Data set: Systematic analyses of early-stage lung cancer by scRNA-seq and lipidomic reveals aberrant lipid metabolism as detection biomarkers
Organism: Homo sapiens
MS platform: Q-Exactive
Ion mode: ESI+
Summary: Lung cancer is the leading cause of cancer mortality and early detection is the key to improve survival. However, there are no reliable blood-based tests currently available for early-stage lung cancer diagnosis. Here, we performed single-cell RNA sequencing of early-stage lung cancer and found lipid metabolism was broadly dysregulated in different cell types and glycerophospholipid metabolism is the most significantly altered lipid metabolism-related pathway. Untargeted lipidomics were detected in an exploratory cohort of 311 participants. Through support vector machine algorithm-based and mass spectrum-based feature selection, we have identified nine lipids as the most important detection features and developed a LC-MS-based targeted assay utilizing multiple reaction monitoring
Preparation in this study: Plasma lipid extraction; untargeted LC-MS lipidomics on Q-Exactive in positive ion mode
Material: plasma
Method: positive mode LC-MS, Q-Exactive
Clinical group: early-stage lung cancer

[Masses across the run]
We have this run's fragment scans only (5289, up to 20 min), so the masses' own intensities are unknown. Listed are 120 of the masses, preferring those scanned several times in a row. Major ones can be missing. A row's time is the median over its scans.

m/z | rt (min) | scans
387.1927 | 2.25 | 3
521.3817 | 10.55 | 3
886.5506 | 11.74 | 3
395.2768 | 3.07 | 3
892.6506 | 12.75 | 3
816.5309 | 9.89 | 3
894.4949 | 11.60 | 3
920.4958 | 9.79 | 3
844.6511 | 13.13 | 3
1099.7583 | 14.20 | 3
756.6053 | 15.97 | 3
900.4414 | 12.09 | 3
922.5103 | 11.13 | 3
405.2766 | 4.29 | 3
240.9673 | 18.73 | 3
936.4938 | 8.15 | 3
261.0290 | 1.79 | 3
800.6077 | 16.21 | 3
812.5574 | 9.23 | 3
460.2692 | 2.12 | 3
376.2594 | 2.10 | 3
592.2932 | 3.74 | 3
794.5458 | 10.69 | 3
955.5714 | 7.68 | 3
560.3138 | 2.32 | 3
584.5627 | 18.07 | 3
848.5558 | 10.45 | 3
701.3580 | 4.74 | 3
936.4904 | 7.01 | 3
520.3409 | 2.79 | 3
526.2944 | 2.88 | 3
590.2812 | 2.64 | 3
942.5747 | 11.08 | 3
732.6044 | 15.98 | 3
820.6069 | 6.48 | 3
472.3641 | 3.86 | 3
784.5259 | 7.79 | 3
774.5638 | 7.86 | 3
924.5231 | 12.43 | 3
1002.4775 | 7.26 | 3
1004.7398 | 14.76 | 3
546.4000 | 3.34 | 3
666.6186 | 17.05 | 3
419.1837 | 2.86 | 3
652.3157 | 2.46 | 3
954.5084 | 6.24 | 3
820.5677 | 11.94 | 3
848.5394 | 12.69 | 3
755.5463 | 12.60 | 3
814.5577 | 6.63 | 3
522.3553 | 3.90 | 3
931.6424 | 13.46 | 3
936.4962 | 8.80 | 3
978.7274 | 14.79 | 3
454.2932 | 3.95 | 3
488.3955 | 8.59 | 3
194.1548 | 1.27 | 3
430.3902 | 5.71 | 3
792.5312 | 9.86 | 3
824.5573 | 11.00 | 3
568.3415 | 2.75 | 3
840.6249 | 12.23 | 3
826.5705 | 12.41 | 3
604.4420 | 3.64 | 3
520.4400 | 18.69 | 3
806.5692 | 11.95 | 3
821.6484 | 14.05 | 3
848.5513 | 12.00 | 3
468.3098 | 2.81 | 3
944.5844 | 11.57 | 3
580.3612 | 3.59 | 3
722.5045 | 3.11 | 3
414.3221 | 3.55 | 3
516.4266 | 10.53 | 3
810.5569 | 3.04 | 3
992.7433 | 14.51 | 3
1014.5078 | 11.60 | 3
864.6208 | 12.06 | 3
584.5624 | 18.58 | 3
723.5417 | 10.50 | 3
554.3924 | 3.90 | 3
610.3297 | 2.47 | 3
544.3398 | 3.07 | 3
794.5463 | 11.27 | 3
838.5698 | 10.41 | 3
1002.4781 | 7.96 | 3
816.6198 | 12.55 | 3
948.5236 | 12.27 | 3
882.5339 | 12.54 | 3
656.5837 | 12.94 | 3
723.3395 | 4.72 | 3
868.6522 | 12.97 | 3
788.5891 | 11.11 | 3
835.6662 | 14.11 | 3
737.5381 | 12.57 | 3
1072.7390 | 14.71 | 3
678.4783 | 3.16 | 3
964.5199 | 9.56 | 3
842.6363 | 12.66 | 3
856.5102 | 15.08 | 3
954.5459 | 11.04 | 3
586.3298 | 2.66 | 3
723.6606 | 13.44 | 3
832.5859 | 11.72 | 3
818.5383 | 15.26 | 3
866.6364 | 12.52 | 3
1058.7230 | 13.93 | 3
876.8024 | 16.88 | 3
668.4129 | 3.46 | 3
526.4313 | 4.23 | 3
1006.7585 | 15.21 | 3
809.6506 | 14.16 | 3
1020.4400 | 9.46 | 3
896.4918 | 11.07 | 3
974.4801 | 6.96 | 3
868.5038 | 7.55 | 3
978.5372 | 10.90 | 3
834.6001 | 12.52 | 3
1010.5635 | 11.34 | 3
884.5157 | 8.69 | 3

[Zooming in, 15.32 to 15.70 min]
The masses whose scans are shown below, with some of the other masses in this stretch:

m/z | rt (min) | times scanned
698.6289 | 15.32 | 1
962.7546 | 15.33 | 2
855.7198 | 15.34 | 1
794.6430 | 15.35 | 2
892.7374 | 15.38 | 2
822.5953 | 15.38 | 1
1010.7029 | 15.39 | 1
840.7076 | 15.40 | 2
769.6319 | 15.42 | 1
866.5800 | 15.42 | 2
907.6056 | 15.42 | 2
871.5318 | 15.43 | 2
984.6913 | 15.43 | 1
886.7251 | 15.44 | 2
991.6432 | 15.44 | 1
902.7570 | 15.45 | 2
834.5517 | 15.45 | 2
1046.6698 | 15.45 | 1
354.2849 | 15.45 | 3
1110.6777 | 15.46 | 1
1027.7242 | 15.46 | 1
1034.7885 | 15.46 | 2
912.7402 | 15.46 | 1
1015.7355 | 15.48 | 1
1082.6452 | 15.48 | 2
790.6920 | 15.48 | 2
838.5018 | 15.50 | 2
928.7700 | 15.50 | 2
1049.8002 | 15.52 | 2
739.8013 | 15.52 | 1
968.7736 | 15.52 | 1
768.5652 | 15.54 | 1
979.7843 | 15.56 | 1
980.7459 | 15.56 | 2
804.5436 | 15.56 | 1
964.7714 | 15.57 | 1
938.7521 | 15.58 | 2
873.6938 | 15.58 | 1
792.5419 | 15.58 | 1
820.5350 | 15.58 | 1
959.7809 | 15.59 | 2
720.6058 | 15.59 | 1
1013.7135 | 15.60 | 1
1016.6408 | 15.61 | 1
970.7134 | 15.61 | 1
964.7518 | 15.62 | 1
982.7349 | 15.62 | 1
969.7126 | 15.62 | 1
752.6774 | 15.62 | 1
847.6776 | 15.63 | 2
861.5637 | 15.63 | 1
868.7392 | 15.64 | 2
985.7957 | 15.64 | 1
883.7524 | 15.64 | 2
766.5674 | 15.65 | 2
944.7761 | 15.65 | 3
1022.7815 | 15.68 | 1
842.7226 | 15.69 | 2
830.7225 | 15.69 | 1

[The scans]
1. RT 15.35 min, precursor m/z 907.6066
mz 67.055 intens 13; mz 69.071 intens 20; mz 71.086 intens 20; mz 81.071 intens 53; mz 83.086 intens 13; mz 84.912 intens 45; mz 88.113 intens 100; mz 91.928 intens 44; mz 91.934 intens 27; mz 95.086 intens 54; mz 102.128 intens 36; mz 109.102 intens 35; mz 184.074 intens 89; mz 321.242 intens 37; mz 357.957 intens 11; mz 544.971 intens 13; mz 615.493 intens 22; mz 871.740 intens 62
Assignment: Fragments with one fitting formula: 109.102 C8H13+, 102.128 C6H16N+, 95.086 C7H11+, 88.113 C5H14N+, 83.086 C6H11+, 81.071 C6H9+, 71.086 C5H11+, 69.071 C5H9+, 67.055 C5H7+.

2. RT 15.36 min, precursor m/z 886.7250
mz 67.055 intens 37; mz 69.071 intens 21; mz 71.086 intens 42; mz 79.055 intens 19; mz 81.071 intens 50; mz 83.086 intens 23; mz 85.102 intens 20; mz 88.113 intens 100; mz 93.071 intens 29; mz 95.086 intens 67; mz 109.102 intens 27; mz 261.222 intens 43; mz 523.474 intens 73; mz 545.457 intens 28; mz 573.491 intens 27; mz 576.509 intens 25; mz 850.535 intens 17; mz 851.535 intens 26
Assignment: Fragments with one fitting formula: 109.102 C8H13+, 95.086 C7H11+, 93.071 C7H9+, 88.113 C5H14N+, 85.102 C6H13+, 83.086 C6H11+, 81.071 C6H9+, 79.055 C6H7+, 71.086 C5H11+, 69.071 C5H9+, 67.055 C5H7+.

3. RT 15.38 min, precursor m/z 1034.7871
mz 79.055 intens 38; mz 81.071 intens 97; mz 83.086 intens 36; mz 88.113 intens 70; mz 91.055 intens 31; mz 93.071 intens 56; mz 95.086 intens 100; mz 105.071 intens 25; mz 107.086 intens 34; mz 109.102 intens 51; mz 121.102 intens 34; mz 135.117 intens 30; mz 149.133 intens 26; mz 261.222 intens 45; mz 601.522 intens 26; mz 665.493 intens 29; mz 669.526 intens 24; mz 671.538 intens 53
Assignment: Fragments with one fitting formula: 149.133 C11H17+, 135.117 C10H15+, 121.102 C9H13+, 109.102 C8H13+, 107.086 C8H11+, 105.071 C8H9+, 95.086 C7H11+, 93.071 C7H9+, 91.055 C7H7+, 88.113 C5H14N+, 83.086 C6H11+, 81.071 C6H9+, 79.055 C6H7+. Commonly read as 91.055 (benzyl or tropylium), though other structures fit.

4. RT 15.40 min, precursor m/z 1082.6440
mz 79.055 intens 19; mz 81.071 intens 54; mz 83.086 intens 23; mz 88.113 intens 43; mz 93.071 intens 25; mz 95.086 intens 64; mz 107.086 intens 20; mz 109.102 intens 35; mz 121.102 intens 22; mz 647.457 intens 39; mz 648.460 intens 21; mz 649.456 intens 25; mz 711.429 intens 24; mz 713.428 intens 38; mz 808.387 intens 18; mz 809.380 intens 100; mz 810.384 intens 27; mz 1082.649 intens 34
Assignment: Fragments with one fitting formula: 121.102 C9H13+, 109.102 C8H13+, 107.086 C8H11+, 95.086 C7H11+, 93.071 C7H9+, 88.113 C5H14N+, 83.086 C6H11+, 81.071 C6H9+, 79.055 C6H7+.

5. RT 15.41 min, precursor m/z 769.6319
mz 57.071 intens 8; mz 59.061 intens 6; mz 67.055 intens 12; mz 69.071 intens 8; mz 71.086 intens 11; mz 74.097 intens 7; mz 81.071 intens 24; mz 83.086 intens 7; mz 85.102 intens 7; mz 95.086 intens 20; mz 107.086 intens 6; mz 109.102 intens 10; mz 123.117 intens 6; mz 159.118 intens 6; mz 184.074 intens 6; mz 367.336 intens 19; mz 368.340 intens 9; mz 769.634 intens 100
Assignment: Tentative composition C47H86NaO6+.
Annotated peaks:
  57.071: C4H9+
  67.055: C5H7+
  69.071: C5H9+
  71.086: C5H11+
  81.071: C6H9+
  83.086: C6H11+
  85.102: C6H13+
  95.086: C7H11+
  107.086: C8H11+
  109.102: C8H13+
  123.117: C9H15+
  159.118: C12H15+
  769.634: precursor

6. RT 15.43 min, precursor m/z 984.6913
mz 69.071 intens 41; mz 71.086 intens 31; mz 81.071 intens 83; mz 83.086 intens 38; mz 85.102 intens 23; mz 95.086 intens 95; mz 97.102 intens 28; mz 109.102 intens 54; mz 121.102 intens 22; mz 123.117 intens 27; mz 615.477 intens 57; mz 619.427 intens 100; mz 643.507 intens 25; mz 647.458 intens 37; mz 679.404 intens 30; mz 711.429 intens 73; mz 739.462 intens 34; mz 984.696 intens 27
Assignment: Fragments with one fitting formula: 123.117 C9H15+, 121.102 C9H13+, 109.102 C8H13+, 97.102 C7H13+, 95.086 C7H11+, 85.102 C6H13+, 83.086 C6H11+, 81.071 C6H9+, 71.086 C5H11+, 69.071 C5H9+.

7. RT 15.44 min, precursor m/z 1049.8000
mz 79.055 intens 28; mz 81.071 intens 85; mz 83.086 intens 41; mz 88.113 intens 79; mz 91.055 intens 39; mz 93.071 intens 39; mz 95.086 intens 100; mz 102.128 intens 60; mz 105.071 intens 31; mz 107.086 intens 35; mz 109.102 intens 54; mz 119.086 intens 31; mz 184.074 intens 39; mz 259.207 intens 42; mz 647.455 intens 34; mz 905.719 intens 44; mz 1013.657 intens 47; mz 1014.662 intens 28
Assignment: Fragments with one fitting formula: 119.086 C9H11+, 109.102 C8H13+, 107.086 C8H11+, 105.071 C8H9+, 102.128 C6H16N+, 95.086 C7H11+, 93.071 C7H9+, 91.055 C7H7+, 88.113 C5H14N+, 83.086 C6H11+, 81.071 C6H9+, 79.055 C6H7+. Commonly read as 91.055 (benzyl or tropylium), though other structures fit.

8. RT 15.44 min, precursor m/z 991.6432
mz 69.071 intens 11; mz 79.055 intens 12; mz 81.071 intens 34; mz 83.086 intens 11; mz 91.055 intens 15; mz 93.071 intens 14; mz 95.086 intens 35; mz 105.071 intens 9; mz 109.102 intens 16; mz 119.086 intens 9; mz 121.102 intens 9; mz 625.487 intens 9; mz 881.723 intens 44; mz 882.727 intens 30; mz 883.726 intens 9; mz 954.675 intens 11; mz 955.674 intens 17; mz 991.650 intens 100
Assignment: Mass differences fit HCl to 955.674. Fragments with one fitting formula: 121.102 C9H13+, 119.086 C9H11+, 109.102 C8H13+, 105.071 C8H9+, 95.086 C7H11+, 93.071 C7H9+, 91.055 C7H7+, 83.086 C6H11+, 81.071 C6H9+, 79.055 C6H7+, 69.071 C5H9+. Commonly read as 91.055 (benzyl or tropylium), though other structures fit.

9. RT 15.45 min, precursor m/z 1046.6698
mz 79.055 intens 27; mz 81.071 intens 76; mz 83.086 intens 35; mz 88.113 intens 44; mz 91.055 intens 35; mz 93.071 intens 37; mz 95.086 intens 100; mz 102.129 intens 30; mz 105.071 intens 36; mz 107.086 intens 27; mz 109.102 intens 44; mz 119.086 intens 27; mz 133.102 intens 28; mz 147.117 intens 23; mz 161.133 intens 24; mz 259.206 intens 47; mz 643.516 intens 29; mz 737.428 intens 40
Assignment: Fragments with one fitting formula: 161.133 C12H17+, 147.117 C11H15+, 133.102 C10H13+, 119.086 C9H11+, 109.102 C8H13+, 107.086 C8H11+, 105.071 C8H9+, 102.129 C6H16N+, 95.086 C7H11+, 93.071 C7H9+, 91.055 C7H7+, 88.113 C5H14N+, 83.086 C6H11+, 81.071 C6H9+, 79.055 C6H7+. Commonly read as 91.055 (benzyl or tropylium), though other structures fit.

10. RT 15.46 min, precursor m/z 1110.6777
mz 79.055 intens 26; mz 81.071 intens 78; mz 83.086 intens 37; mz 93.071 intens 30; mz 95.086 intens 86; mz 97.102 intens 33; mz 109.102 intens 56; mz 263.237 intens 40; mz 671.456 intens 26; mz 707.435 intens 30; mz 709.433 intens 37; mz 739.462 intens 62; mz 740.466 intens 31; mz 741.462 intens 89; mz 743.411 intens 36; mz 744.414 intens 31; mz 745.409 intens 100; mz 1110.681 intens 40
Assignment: Fragments with one fitting formula: 109.102 C8H13+, 97.102 C7H13+, 95.086 C7H11+, 93.071 C7H9+, 83.086 C6H11+, 81.071 C6H9+, 79.055 C6H7+.

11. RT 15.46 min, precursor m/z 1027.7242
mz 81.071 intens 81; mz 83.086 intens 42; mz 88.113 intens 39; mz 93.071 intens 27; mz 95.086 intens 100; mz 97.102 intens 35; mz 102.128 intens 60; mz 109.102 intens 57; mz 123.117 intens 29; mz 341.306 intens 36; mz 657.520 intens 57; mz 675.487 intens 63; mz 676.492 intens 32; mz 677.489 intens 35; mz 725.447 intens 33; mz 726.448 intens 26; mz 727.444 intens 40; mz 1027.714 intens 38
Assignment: Fragments with one fitting formula: 123.117 C9H15+, 109.102 C8H13+, 102.128 C6H16N+, 97.102 C7H13+, 95.086 C7H11+, 93.071 C7H9+, 88.113 C5H14N+, 83.086 C6H11+, 81.071 C6H9+.

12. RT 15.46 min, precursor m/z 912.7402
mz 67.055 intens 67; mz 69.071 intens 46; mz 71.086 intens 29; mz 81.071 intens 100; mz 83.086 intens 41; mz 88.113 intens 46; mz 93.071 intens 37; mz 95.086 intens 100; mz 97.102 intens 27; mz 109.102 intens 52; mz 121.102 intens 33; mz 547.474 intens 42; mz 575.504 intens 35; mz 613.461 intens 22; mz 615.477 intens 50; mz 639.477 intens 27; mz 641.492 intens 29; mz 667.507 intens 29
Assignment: Fragments with one fitting formula: 121.102 C9H13+, 109.102 C8H13+, 97.102 C7H13+, 95.086 C7H11+, 93.071 C7H9+, 88.113 C5H14N+, 83.086 C6H11+, 81.071 C6H9+, 71.086 C5H11+, 69.071 C5H9+, 67.055 C5H7+.

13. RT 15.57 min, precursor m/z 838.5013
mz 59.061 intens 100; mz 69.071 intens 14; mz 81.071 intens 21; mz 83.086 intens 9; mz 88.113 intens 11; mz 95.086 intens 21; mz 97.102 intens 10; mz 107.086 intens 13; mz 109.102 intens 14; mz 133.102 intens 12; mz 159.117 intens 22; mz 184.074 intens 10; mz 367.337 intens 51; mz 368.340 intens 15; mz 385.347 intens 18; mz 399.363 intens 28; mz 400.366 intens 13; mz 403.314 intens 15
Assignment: Fragments with one fitting formula: 159.117 C12H15+, 133.102 C10H13+, 109.102 C8H13+, 107.086 C8H11+, 97.102 C7H13+, 95.086 C7H11+, 88.113 C5H14N+, 83.086 C6H11+, 81.071 C6H9+, 69.071 C5H9+, 59.061 C2H7N2+.

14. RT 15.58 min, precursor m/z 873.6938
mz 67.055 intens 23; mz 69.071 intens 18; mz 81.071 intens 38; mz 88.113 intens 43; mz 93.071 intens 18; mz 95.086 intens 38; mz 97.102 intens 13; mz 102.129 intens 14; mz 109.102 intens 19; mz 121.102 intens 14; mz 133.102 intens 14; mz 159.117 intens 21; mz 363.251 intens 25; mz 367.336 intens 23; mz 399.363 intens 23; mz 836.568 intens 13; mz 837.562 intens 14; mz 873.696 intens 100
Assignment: Composition C55H94NaO6+; not identified further. Confidence 0.92. Class: Glycerolipids. This scan alone may not settle the call.
Annotated peaks:
  67.055: C5H7+
  69.071: C5H9+
  81.071: C6H9+
  93.071: C7H9+
  95.086: C7H11+
  97.102: C7H13+
  109.102: C8H13+
  121.102: C9H13+
  133.102: C10H13+
  159.117: C12H15+
  363.251: C20H36NaO4+
  873.696: precursor

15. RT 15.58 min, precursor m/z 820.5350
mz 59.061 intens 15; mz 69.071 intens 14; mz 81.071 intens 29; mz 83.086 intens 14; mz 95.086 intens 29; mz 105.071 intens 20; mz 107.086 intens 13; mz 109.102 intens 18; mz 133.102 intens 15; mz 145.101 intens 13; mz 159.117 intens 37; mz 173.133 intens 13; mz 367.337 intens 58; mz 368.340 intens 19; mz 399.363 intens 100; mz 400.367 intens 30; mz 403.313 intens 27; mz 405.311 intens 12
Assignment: Fragments with one fitting formula: 173.133 C13H17+, 159.117 C12H15+, 145.101 C11H13+, 133.102 C10H13+, 109.102 C8H13+, 107.086 C8H11+, 105.071 C8H9+, 95.086 C7H11+, 83.086 C6H11+, 81.071 C6H9+, 69.071 C5H9+, 59.061 C2H7N2+.

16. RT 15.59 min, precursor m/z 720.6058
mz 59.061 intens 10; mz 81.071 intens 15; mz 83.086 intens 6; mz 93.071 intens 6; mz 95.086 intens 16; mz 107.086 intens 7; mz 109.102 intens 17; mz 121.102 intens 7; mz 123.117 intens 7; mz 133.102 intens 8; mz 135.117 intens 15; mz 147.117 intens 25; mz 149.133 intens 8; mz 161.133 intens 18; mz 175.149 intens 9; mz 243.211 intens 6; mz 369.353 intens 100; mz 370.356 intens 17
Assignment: Fragments with one fitting formula: 161.133 C12H17+, 149.133 C11H17+, 147.117 C11H15+, 135.117 C10H15+, 133.102 C10H13+, 123.117 C9H15+, 121.102 C9H13+, 109.102 C8H13+, 107.086 C8H11+, 95.086 C7H11+, 93.071 C7H9+, 83.086 C6H11+, 81.071 C6H9+, 59.061 C2H7N2+.

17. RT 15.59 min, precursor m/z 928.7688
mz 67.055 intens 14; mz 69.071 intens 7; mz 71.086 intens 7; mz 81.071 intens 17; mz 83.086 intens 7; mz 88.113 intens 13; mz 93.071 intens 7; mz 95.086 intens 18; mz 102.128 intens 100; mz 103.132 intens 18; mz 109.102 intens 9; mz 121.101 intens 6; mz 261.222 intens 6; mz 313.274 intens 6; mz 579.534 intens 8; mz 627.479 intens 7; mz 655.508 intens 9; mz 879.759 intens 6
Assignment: Tentative composition C50H106NO13+. The call may need more than this one scan. Confidence 0.63.
Annotated peaks:
  67.055: C5H7+
  69.071: C5H9+
  71.086: C5H11+
  81.071: C6H9+
  83.086: C6H11+
  93.071: C7H9+
  95.086: C7H11+
  109.102: C8H13+
  121.101: C9H13+
  261.222: C18H29O+
  313.274: C19H37O3+

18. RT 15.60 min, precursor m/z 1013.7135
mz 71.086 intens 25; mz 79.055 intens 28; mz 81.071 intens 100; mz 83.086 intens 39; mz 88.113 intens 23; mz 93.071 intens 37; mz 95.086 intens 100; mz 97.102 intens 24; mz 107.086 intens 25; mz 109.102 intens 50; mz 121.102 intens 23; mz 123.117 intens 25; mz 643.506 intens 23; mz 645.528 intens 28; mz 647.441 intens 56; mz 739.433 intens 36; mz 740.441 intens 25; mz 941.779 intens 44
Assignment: Fragments with one fitting formula: 123.117 C9H15+, 121.102 C9H13+, 109.102 C8H13+, 107.086 C8H11+, 97.102 C7H13+, 95.086 C7H11+, 93.071 C7H9+, 88.113 C5H14N+, 83.086 C6H11+, 81.071 C6H9+, 79.055 C6H7+, 71.086 C5H11+.

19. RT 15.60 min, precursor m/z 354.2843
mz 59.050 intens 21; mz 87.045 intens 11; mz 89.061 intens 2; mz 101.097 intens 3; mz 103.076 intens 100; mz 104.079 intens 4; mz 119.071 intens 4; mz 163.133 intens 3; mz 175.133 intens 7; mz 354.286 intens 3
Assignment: Ion C17H40NO6+, likely [M+NH4]+ of C17H36O6; structure open. Confidence 0.95. Class: Organooxygen compounds.
Annotated peaks:
  59.050: C3H7O+
  87.045: C4H7O2+
  103.076: C5H11O2+
  175.133: C9H19O3+
  354.286: precursor
Chance of each structure for C17H36O6 [M+NH4]+:
  CCCCOCCOCCOCOCCOCCOCCCC, p=42%
  not listed, p=58%

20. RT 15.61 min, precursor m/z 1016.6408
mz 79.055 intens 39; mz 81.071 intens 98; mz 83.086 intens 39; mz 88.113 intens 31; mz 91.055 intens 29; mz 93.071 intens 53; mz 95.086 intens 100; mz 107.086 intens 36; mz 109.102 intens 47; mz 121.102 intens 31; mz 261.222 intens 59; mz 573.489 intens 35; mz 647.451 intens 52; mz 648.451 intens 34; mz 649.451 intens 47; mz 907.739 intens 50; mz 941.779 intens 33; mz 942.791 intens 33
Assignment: Fragments with one fitting formula: 121.102 C9H13+, 109.102 C8H13+, 107.086 C8H11+, 95.086 C7H11+, 93.071 C7H9+, 91.055 C7H7+, 88.113 C5H14N+, 83.086 C6H11+, 81.071 C6H9+, 79.055 C6H7+. Commonly read as 91.055 (benzyl or tropylium), though other structures fit.

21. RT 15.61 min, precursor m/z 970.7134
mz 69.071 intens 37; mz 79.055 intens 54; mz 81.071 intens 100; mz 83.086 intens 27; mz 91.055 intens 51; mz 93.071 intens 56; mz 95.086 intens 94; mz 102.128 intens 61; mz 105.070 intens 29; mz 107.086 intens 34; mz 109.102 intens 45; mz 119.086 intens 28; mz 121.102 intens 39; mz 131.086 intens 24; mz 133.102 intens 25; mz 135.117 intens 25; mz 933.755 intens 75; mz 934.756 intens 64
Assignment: Fragments with one fitting formula: 135.117 C10H15+, 133.102 C10H13+, 131.086 C10H11+, 121.102 C9H13+, 119.086 C9H11+, 109.102 C8H13+, 107.086 C8H11+, 105.070 C8H9+, 102.128 C6H16N+, 95.086 C7H11+, 93.071 C7H9+, 91.055 C7H7+, 83.086 C6H11+, 81.071 C6H9+, 79.055 C6H7+, 69.071 C5H9+. Commonly read as 91.055 (benzyl or tropylium), though other structures fit.

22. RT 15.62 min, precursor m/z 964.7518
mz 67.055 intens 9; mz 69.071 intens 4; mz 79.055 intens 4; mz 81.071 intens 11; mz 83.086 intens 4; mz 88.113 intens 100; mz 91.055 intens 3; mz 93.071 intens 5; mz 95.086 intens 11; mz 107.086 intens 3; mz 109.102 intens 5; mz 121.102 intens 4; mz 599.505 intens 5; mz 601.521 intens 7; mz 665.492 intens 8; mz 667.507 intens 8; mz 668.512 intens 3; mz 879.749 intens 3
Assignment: Fragments with one fitting formula: 109.102 C8H13+, 95.086 C7H11+, 88.113 C5H14N+, 81.071 C6H9+, 67.055 C5H7+.

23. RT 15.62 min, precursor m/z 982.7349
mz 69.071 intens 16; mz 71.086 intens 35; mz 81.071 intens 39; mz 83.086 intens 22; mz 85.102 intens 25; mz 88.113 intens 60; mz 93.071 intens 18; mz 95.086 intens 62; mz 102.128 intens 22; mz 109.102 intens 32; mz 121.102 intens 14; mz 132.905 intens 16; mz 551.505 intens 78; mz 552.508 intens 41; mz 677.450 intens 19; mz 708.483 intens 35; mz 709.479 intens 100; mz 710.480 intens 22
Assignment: Fragments with one fitting formula: 121.102 C9H13+, 109.102 C8H13+, 102.128 C6H16N+, 95.086 C7H11+, 93.071 C7H9+, 88.113 C5H14N+, 85.102 C6H13+, 83.086 C6H11+, 81.071 C6H9+, 71.086 C5H11+, 69.071 C5H9+.

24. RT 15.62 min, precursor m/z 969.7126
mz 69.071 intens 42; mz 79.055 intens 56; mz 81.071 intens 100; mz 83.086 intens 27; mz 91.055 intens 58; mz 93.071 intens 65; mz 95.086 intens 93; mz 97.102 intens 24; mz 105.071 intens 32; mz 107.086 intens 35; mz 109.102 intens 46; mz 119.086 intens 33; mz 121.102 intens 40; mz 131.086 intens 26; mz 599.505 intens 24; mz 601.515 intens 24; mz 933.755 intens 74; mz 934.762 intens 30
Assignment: Fragments with one fitting formula: 131.086 C10H11+, 121.102 C9H13+, 119.086 C9H11+, 109.102 C8H13+, 107.086 C8H11+, 105.071 C8H9+, 97.102 C7H13+, 95.086 C7H11+, 93.071 C7H9+, 91.055 C7H7+, 83.086 C6H11+, 81.071 C6H9+, 79.055 C6H7+, 69.071 C5H9+. Commonly read as 91.055 (benzyl or tropylium), though other structures fit.

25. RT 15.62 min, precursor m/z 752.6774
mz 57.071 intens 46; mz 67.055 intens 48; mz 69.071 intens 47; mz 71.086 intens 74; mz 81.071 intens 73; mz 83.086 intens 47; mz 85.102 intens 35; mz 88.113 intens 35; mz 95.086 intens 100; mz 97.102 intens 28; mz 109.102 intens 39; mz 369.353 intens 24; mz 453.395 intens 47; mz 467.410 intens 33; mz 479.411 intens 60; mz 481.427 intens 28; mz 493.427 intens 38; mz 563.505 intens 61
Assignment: Composition C46H90NO6+; not identified further. Confidence 0.99.
Annotated peaks:
  57.071: C4H9+
  67.055: C5H7+
  69.071: C5H9+
  71.086: C5H11+
  81.071: C6H9+
  83.086: C6H11+
  85.102: C6H13+
  95.086: C7H11+
  97.102: C7H13+
  109.102: C8H13+
  369.353: C27H45+
  453.395: C28H53O4+
  467.410: C29H55O4+
  479.411: C30H55O4+
  481.427: C30H57O4+
  493.427: C31H57O4+
  563.505: C36H67O4+

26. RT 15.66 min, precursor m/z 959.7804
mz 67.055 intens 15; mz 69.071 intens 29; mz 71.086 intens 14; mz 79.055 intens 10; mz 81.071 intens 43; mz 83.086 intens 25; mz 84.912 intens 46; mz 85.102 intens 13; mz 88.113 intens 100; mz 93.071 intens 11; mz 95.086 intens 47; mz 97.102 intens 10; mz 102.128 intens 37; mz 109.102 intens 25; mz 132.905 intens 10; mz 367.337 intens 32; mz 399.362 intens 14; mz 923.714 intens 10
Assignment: Composition C61H103N2O6+; not identified further. This ion alone may not settle the call. Confidence 0.92.
Annotated peaks:
  67.055: C5H7+
  69.071: C5H9+
  71.086: C5H11+
  79.055: C6H7+
  81.071: C6H9+
  83.086: C6H11+
  85.102: C6H13+
  88.113: C5H14N+
  93.071: C7H9+
  95.086: C7H11+
  97.102: C7H13+
  102.128: C6H16N+
  109.102: C8H13+
  367.337: C27H43+

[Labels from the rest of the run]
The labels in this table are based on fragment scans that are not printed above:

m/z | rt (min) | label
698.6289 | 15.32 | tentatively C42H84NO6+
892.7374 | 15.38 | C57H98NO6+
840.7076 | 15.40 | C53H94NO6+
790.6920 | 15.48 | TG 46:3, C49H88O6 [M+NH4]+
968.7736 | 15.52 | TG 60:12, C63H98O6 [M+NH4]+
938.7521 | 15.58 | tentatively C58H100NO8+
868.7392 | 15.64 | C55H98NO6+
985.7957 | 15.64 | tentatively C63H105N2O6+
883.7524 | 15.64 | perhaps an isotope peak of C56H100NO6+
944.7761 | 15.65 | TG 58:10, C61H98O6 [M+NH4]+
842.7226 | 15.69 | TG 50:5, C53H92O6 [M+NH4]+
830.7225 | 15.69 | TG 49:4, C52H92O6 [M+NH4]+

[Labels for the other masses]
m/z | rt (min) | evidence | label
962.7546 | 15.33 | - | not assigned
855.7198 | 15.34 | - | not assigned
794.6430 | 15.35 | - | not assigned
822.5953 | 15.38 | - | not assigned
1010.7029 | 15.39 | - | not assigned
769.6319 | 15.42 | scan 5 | tentatively C47H86NaO6+
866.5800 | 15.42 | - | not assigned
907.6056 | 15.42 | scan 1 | not assigned
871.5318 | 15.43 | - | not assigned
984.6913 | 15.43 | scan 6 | not assigned
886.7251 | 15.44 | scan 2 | not assigned
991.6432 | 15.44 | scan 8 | not assigned
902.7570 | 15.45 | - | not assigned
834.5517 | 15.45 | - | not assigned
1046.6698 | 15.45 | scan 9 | not assigned
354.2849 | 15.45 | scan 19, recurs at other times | probably C17H36O6 [M+NH4]+ (perhaps background, or a peak's tail)
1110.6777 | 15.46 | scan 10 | not assigned
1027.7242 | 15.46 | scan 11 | not assigned
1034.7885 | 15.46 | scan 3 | not assigned
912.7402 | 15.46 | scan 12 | not assigned
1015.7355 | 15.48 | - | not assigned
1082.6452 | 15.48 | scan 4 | not assigned
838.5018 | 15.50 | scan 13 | not assigned
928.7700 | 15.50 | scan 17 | tentatively C50H106NO13+
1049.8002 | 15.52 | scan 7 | not assigned
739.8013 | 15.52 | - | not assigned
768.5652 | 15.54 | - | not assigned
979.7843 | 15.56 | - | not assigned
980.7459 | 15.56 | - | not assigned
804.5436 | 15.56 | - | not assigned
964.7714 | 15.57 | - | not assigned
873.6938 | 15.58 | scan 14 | probably C55H94NaO6+
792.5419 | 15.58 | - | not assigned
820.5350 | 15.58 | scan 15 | not assigned
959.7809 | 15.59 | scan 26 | probably C61H103N2O6+
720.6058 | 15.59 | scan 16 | not assigned
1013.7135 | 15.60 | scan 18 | not assigned
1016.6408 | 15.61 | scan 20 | not assigned
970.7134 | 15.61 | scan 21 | not assigned
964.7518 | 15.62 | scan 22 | not assigned
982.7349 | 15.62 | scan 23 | not assigned
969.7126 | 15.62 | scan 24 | not assigned
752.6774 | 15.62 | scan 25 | C46H90NO6+
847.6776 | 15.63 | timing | probably [M+Na]+ of the molecule that gives 842.7226 (TG 50:5)
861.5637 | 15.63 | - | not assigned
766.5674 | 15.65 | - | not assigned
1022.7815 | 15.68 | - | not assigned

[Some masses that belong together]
- At 15.69 min, 2 masses probably come from one molecule, TG 50:5 (C53H92O6): 842.7226 [M+NH4]+ and 847.6776 [M+Na]+.